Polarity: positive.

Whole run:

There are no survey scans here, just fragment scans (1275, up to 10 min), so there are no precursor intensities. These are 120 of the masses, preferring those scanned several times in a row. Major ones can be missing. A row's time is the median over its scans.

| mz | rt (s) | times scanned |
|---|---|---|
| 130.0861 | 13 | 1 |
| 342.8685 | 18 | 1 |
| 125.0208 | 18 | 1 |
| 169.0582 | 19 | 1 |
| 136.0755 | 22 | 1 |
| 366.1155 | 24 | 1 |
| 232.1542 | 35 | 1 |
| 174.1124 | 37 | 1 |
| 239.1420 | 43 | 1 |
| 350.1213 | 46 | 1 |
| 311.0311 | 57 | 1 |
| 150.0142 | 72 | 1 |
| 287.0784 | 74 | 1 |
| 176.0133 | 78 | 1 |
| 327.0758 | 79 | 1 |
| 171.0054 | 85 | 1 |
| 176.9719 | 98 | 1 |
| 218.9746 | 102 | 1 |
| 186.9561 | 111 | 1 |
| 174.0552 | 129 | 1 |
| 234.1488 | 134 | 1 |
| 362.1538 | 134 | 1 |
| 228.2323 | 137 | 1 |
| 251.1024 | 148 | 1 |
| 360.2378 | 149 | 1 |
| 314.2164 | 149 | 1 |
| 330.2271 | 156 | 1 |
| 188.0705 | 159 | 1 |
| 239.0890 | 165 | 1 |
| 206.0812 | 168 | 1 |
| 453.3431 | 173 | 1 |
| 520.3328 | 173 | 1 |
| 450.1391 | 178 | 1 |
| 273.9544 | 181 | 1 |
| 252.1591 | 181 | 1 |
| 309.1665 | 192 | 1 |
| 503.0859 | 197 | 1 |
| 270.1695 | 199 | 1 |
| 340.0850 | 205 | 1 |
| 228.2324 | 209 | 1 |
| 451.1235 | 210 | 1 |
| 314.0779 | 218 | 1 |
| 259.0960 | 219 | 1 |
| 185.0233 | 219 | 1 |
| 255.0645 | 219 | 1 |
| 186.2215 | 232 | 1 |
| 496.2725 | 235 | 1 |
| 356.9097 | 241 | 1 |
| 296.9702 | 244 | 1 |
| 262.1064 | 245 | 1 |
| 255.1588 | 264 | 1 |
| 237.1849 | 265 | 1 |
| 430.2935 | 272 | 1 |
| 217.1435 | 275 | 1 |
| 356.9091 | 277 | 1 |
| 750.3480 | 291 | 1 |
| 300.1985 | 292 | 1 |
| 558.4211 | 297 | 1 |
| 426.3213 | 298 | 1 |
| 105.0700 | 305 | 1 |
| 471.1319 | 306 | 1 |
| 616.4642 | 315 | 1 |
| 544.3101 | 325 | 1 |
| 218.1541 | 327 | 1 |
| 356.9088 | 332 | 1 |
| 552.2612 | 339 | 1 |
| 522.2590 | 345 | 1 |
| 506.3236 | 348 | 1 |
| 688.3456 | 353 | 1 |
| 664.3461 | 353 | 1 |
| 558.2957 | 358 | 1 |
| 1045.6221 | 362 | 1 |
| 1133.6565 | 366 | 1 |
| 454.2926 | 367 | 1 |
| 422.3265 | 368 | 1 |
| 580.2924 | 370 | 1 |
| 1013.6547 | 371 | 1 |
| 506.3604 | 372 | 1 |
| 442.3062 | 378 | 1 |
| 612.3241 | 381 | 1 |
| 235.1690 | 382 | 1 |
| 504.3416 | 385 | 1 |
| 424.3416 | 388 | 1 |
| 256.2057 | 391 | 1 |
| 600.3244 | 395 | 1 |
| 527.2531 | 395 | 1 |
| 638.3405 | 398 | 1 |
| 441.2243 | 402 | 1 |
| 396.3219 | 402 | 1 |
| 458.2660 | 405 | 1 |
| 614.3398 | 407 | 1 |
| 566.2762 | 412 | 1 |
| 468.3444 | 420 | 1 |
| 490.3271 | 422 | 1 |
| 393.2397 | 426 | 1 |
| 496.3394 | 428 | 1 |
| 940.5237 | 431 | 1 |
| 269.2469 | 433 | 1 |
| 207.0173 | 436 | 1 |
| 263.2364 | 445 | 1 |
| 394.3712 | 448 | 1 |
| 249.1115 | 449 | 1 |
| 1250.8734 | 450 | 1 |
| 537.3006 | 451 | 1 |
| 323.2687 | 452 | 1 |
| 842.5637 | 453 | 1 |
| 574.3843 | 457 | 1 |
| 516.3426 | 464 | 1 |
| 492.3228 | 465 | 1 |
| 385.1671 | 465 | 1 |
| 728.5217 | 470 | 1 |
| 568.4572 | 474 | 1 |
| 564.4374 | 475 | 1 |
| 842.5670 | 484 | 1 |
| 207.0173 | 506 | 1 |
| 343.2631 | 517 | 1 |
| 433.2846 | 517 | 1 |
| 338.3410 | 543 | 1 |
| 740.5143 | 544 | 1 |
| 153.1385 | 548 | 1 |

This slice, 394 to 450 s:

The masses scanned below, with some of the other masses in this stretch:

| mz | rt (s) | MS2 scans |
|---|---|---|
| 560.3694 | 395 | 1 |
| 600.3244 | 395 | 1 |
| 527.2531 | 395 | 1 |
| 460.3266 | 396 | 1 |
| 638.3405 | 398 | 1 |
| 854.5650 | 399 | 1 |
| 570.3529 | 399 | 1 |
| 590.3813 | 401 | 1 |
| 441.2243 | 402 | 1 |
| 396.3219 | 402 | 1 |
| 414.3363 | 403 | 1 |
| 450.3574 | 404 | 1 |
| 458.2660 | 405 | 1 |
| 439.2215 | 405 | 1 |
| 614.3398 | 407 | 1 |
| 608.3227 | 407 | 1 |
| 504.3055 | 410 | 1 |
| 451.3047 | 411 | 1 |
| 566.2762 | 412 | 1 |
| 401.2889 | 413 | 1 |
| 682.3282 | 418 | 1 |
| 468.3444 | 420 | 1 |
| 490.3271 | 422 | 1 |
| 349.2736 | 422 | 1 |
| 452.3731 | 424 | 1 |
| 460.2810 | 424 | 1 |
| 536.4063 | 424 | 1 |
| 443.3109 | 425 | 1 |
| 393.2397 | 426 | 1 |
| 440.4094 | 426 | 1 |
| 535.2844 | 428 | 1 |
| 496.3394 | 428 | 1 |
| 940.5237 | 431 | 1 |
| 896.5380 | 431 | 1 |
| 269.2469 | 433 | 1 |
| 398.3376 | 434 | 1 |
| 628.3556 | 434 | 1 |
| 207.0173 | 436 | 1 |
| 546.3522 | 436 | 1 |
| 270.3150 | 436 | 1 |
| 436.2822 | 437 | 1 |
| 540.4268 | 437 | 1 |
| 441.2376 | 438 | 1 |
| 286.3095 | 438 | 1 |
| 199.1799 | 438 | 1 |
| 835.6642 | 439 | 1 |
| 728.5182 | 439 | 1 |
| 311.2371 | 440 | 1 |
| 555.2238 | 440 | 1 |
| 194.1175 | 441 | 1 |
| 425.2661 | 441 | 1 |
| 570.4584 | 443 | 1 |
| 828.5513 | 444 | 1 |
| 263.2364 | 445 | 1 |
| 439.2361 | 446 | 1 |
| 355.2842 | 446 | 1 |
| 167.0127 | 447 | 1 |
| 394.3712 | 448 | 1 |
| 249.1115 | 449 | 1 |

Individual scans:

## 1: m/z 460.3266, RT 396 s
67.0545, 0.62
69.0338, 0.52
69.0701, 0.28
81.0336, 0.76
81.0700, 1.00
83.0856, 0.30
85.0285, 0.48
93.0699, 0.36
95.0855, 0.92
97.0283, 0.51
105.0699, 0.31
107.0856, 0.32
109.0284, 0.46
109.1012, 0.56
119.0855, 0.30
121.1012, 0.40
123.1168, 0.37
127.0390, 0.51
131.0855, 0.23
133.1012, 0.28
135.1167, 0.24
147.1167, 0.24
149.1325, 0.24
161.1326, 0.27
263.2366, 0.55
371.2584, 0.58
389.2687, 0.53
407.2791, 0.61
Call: A weak lead: FA 18:2 ester of glucose, C24H42O7, [M+NH4]+. (p = 0.51).
Fragment ions: m/z 67.0545 C5H7+; m/z 69.0338 C4H5O+; m/z 69.0701 C5H9+; m/z 81.0336 C5H5O+; m/z 81.0700 C6H9+; m/z 83.0856 C6H11+; m/z 85.0285 C4H5O2+; m/z 93.0699 C7H9+; m/z 95.0855 C7H11+; m/z 97.0283 C5H5O2+; m/z 105.0699 C8H9+; m/z 107.0856 C8H11+; m/z 109.0284 C6H5O2+; m/z 109.1012 C8H13+; m/z 119.0855 C9H11+; m/z 121.1012 C9H13+; m/z 123.1168 C9H15+; m/z 127.0390 C6H7O3+; m/z 131.0855 C10H11+; m/z 133.1012 C10H13+; m/z 135.1167 C10H15+; m/z 147.1167 C11H15+; m/z 149.1325 C11H17+; m/z 161.1326 C12H17+; m/z 263.2366 C18H31O+; m/z 371.2584 C24H35O3+; m/z 389.2687 C24H37O4+; m/z 407.2791 C24H39O5+

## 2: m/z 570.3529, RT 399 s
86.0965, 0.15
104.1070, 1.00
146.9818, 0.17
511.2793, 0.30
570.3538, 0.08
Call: The ion is C28H54NNaO7P+. (p = 0.98). Likely class: Glycerophospholipids.
Fragment ions: m/z 86.0965 C5H12N+; m/z 104.1070 C5H14NO+; m/z 146.9818 C2H5NaO4P+; m/z 511.2793 C25H45NaO7P+; m/z 570.3538 C28H54NNaO7P+ precursor

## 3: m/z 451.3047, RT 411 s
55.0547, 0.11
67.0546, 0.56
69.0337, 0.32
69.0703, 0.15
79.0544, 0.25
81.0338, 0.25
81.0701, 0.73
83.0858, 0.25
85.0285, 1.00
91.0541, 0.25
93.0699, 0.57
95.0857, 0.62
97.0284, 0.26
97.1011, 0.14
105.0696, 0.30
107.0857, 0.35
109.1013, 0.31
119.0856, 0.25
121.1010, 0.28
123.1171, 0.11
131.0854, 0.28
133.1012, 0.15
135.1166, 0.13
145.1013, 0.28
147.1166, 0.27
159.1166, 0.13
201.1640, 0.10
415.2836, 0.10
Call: Tentative composition C26H43O6+. (p = 0.80).
Fragment ions: m/z 55.0547 C4H7+; m/z 67.0546 C5H7+; m/z 69.0337 C4H5O+; m/z 69.0703 C5H9+; m/z 79.0544 C6H7+; m/z 81.0338 C5H5O+; m/z 81.0701 C6H9+; m/z 83.0858 C6H11+; m/z 85.0285 C4H5O2+; m/z 91.0541 C7H7+; m/z 93.0699 C7H9+; m/z 95.0857 C7H11+; m/z 97.0284 C5H5O2+; m/z 97.1011 C7H13+; m/z 105.0696 C8H9+; m/z 107.0857 C8H11+; m/z 109.1013 C8H13+; m/z 119.0856 C9H11+; m/z 121.1010 C9H13+; m/z 123.1171 C9H15+; m/z 131.0854 C10H11+; m/z 133.1012 C10H13+; m/z 135.1166 C10H15+; m/z 145.1013 C11H13+; m/z 147.1166 C11H15+; m/z 159.1166 C12H15+; m/z 201.1640 C15H21+; m/z 415.2836 C26H39O4+

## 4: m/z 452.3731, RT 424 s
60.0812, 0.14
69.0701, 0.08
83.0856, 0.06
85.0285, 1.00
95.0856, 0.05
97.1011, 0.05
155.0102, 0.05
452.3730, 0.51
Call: Level 3: CAR 20:2 | C27H49NO4 | [M+H]+.
Fragment ions: m/z 60.0812 C3H10N+; m/z 69.0701 C5H9+; m/z 83.0856 C6H11+; m/z 85.0285 C4H5O2+; m/z 95.0856 C7H11+; m/z 97.1011 C7H13+; m/z 452.3730 C27H50NO4+ precursor

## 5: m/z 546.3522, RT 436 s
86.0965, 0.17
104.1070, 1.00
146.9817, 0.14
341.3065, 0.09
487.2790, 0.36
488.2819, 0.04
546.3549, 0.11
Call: C26H54NNaO7P+; most likely C26H54NO7P as [M+Na]+. No structure assigned. (p = 0.98). Likely class: Glycerophospholipids.
Fragment ions: m/z 86.0965 C5H12N+; m/z 104.1070 C5H14NO+; m/z 146.9817 C2H5NaO4P+; m/z 487.2790 C23H45NaO7P+; m/z 546.3549 C26H54NNaO7P+ precursor

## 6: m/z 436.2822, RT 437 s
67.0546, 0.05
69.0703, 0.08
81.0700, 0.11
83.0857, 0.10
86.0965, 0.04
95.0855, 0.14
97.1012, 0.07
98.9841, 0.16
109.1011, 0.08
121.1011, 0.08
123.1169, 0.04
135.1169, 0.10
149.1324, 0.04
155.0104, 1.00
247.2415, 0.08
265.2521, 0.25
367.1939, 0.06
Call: Tentative composition C21H43NO6P+. (p = 0.89). Likely class: Glycerophospholipids.
Fragment ions: m/z 67.0546 C5H7+; m/z 69.0703 C5H9+; m/z 81.0700 C6H9+; m/z 83.0857 C6H11+; m/z 86.0965 C5H12N+; m/z 95.0855 C7H11+; m/z 97.1012 C7H13+; m/z 98.9841 H4O4P+; m/z 109.1011 C8H13+; m/z 121.1011 C9H13+; m/z 123.1169 C9H15+; m/z 135.1169 C10H15+; m/z 149.1324 C11H17+; m/z 155.0104 C3H8O5P+; m/z 247.2415 C18H31+; m/z 265.2521 C18H33O+

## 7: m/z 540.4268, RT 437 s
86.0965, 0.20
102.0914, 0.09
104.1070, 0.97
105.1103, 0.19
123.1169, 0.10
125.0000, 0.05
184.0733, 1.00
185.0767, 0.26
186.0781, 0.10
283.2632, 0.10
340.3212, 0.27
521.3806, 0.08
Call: Low-mass fragments fit 123.1169 C9H15+, 104.1070 C5H14NO+, 102.0914 C5H12NO+, 86.0965 C5H12N+. Often a marker: 104.1070 (choline); isomers are possible.

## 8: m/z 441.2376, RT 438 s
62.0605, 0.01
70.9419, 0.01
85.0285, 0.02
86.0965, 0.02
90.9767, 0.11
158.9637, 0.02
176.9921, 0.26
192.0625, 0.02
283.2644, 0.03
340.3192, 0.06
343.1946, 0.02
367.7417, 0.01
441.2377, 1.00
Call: [M+Na]+ of C21H39O6P; a weak lead is CPA(18:1(9Z)/0:0), CCCCCCCCC=CCCCCCCCC(=O)OCC1COP(=O)(O)O1 or something close to it. A better scan would help confirm this. (p = 0.53).
Fragment ions: m/z 85.0285 C4H5O2+; m/z 176.9921 C3H7NaO5P+; m/z 441.2377 C21H39NaO6P+ precursor

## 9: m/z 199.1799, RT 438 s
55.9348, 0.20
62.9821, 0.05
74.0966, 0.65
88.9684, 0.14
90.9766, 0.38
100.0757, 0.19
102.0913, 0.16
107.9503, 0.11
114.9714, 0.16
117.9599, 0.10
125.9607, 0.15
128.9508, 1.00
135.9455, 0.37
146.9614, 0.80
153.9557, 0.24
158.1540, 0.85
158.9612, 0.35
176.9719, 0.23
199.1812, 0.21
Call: Tentative composition C11H23N2O+. Some main peaks are unassigned, so the spectrum may be mixed.

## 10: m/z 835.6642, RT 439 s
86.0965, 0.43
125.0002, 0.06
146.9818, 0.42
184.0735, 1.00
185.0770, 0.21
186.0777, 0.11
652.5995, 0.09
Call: Tentative composition C47H93N2NaO6P+. (p = 0.60).
Fragment ions: m/z 86.0965 C5H12N+; m/z 146.9818 C2H5NaO4P+; m/z 652.5995 C42H79NNaO2+

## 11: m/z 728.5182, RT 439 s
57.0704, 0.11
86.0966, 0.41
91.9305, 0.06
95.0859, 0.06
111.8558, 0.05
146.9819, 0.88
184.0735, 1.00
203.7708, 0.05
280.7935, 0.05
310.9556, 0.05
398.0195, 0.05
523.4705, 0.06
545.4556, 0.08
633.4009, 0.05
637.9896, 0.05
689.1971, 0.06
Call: Tentative composition C38H76NNaO8P+. (p = 0.87). Likely class: Glycerophospholipids.
Fragment ions: m/z 57.0704 C4H9+; m/z 86.0966 C5H12N+; m/z 95.0859 C7H11+; m/z 146.9819 C2H5NaO4P+

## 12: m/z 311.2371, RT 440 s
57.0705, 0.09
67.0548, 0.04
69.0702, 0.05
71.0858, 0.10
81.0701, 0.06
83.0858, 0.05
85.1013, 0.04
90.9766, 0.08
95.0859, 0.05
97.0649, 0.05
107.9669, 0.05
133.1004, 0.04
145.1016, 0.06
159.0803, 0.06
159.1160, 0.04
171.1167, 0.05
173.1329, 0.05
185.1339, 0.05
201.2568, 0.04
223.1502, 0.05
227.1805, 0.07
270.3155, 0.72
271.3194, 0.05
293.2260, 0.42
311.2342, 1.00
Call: Neutral losses: H2O to 293.2260. Low-mass fragments fit 173.1329 C13H17+, 171.1167 C13H15+, 145.1016 C11H13+, 97.0649 C6H9O+, 95.0859 C7H11+, 85.1013 C6H13+, 83.0858 C6H11+, 81.0701 C6H9+, 71.0858 C5H11+, 69.0702 C5H9+, 67.0548 C5H7+, 57.0705 C4H9+.

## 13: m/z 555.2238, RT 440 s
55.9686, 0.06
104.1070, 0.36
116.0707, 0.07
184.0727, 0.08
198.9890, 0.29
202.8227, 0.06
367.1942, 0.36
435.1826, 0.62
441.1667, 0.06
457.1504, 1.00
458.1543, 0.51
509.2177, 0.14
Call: Neutral losses: CH2O2 to 509.2177. Low-mass fragments fit 116.0707 C5H10NO2+, 104.1070 C5H14NO+. Often a marker: 104.1070 (choline); isomers are possible. Candidate ion formulas, none certain: C26H36N4NaO6S+, score 0.08.

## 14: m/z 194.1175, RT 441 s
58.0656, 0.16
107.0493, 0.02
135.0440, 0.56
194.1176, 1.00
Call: [M]+ of C11H16NO2; best candidate, uncertain: (4-carboxyphenyl)methyl-trimethylazanium, C[N+](C)(C)Cc1ccc(C(=O)O)cc1. (p = 0.58).
Possible structures for C11H16NO2 [M]+ (probability): (4-carboxyphenyl)methyl-trimethylazanium, C[N+](C)(C)Cc1ccc(C(=O)O)cc1 58%; (3-carboxyphenyl)methyl-trimethylazanium, C[N+](C)(C)Cc1cccc(C(=O)O)c1 6%; other 36%
Fragment ions: m/z 58.0656 C3H8N+; m/z 107.0493 C7H7O+; m/z 135.0440 C8H7O2+; m/z 194.1176 C11H16NO2+ precursor

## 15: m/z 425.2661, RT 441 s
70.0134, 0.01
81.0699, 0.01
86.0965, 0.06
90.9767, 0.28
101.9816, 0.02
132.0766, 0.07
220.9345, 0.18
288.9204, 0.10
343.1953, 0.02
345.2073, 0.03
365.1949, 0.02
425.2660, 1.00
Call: Low-mass fragments fit 86.0965 C5H12N+, 81.0699 C6H9+. Often a marker: 86.0965 (leucine or isoleucine immonium); isomers are possible.

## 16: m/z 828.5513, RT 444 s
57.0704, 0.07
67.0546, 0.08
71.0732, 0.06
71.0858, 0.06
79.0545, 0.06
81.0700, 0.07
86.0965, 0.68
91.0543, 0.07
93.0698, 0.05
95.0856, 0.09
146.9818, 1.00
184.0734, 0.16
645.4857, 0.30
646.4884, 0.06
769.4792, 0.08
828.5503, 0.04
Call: C46H80NNaO8P+; most likely C46H80NO8P as [M+Na]+. No structure assigned. (p = 0.84). Likely class: Glycerophospholipids.
Fragment ions: m/z 57.0704 C4H9+; m/z 67.0546 C5H7+; m/z 71.0858 C5H11+; m/z 79.0545 C6H7+; m/z 81.0700 C6H9+; m/z 86.0965 C5H12N+; m/z 91.0543 C7H7+; m/z 93.0698 C7H9+; m/z 95.0856 C7H11+; m/z 146.9818 C2H5NaO4P+; m/z 769.4792 C43H71NaO8P+; m/z 828.5503 C46H80NNaO8P+ precursor

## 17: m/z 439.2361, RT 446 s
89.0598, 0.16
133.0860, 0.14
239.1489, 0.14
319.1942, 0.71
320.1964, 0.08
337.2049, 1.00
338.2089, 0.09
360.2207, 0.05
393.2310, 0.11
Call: Neutral losses: CH2O2 to 393.2310. Low-mass fragments fit 133.0860 C6H13O3+, 89.0598 C4H9O2+. Often a marker: 89.0598 (polyethylene glycol unit); isomers are possible. Candidate ion formulas, none certain: C20H39O8S+, score 0.41.

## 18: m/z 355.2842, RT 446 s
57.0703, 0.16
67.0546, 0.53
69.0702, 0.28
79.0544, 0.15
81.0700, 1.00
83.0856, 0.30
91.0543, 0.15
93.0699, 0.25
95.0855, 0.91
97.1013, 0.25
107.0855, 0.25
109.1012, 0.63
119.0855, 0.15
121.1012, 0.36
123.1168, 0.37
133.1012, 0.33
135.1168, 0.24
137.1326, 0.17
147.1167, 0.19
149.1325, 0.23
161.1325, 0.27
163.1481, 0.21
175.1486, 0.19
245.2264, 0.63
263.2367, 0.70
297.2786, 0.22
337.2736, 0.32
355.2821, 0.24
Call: C21H39O4+; most likely C21H38O4 as [M+H]+. No structure assigned. (p = 0.97).
Fragment ions: m/z 57.0703 C4H9+; m/z 67.0546 C5H7+; m/z 69.0702 C5H9+; m/z 79.0544 C6H7+; m/z 81.0700 C6H9+; m/z 83.0856 C6H11+; m/z 91.0543 C7H7+; m/z 93.0699 C7H9+; m/z 95.0855 C7H11+; m/z 97.1013 C7H13+; m/z 107.0855 C8H11+; m/z 109.1012 C8H13+; m/z 119.0855 C9H11+; m/z 121.1012 C9H13+; m/z 123.1168 C9H15+; m/z 133.1012 C10H13+; m/z 135.1168 C10H15+; m/z 137.1326 C10H17+; m/z 147.1167 C11H15+; m/z 149.1325 C11H17+; m/z 161.1325 C12H17+; m/z 163.1481 C12H19+; m/z 175.1486 C13H19+; m/z 245.2264 C18H29+; m/z 263.2367 C18H31O+; m/z 297.2786 C19H37O2+; m/z 337.2736 C21H37O3+; m/z 355.2821 C21H39O4+ precursor

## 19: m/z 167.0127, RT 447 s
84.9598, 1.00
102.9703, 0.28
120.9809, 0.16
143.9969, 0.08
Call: Reads as inorganic or metal-containing ion. (p = 0.80)

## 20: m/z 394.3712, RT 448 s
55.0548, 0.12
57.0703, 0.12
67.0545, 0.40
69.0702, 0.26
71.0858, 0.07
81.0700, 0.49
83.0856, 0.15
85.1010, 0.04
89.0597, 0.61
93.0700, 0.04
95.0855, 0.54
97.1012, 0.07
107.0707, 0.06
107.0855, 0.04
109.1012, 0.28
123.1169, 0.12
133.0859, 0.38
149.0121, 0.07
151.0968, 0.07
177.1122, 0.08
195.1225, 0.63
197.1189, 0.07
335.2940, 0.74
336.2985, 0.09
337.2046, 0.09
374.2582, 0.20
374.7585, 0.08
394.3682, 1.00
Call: Low-mass fragments fit 133.0859 C6H13O3+, 123.1169 C9H15+, 109.1012 C8H13+, 107.0707 C4H11O3+, 97.1012 C7H13+, 95.0855 C7H11+, 89.0597 C4H9O2+, 85.1010 C6H13+, 83.0856 C6H11+, 81.0700 C6H9+, 71.0858 C5H11+, 69.0702 C5H9+, 67.0545 C5H7+, 57.0703 C4H9+, 55.0548 C4H7+. Often a marker: 133.0859 (polyethylene glycol unit), 89.0597 (polyethylene glycol unit); isomers are possible.

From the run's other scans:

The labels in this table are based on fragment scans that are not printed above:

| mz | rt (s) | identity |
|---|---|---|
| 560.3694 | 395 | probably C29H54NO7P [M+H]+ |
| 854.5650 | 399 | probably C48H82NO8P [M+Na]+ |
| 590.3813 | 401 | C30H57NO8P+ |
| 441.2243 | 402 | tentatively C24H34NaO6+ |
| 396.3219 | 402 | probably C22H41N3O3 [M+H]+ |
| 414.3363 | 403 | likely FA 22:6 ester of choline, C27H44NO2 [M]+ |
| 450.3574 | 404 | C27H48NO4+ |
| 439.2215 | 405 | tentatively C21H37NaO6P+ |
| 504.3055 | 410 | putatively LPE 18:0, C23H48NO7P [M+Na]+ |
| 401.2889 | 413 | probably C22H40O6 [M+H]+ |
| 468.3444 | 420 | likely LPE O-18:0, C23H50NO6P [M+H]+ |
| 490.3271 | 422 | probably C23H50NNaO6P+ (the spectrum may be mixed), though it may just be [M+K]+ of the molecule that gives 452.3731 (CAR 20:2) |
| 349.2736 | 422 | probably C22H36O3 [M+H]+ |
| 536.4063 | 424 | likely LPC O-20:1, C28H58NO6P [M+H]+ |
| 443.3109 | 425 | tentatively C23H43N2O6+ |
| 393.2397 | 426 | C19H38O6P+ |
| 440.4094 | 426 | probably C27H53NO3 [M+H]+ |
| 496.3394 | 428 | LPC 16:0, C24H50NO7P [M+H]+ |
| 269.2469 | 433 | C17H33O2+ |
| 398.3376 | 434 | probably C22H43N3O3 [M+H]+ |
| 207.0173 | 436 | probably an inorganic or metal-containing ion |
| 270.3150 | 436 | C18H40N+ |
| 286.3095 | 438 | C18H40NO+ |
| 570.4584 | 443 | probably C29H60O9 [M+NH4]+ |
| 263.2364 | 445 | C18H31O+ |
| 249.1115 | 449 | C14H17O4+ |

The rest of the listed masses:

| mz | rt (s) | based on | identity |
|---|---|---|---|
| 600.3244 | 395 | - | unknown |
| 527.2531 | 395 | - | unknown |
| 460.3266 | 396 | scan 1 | tentatively FA 18:2 ester of glucose, C24H42O7 [M+NH4]+ |
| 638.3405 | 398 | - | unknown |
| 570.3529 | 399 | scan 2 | C28H54NNaO7P+ |
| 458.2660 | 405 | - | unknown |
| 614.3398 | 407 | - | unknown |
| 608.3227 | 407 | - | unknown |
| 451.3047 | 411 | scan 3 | tentatively C26H43O6+ |
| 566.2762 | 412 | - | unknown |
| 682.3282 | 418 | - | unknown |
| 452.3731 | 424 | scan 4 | CAR 20:2, C27H49NO4 [M+H]+ |
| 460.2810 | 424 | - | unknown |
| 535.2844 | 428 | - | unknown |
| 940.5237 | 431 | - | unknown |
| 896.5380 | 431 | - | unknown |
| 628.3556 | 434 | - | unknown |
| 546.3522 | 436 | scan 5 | probably C26H54NO7P [M+Na]+ |
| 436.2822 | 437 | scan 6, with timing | probably [M+NH4]+ of the molecule that gives 441.2376 (tentatively CPA(18:1(9Z)/0:0) or an isomer) |
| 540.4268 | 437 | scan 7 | unknown |
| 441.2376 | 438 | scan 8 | tentatively CPA(18:1(9Z)/0:0) or an isomer, C21H39O6P [M+Na]+ |
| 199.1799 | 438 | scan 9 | tentatively C11H23N2O+ (the spectrum may be mixed) |
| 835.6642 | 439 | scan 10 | tentatively C47H93N2NaO6P+ |
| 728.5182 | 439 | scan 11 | tentatively C38H76NNaO8P+ |
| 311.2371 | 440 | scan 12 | unknown |
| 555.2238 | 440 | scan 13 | unknown |
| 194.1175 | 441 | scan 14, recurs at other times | tentatively (4-carboxyphenyl)methyl-trimethylazanium, C11H16NO2 [M]+, usually a lab contaminant (perhaps background, or a peak's tail) |
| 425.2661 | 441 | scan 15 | unknown |
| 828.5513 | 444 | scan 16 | probably C46H80NO8P [M+Na]+ |
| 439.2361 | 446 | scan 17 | unknown |
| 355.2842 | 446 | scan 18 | probably C21H38O4 [M+H]+ |
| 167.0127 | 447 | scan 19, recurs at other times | probably an inorganic or metal-containing ion (perhaps background, or a peak's tail) |
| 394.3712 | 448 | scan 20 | unknown |

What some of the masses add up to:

- At 438 s, 2 masses probably come from one molecule, tentatively CPA(18:1(9Z)/0:0) or an isomer (C21H39O6P): 441.2376 [M+Na]+ and 436.2822 [M+NH4]+.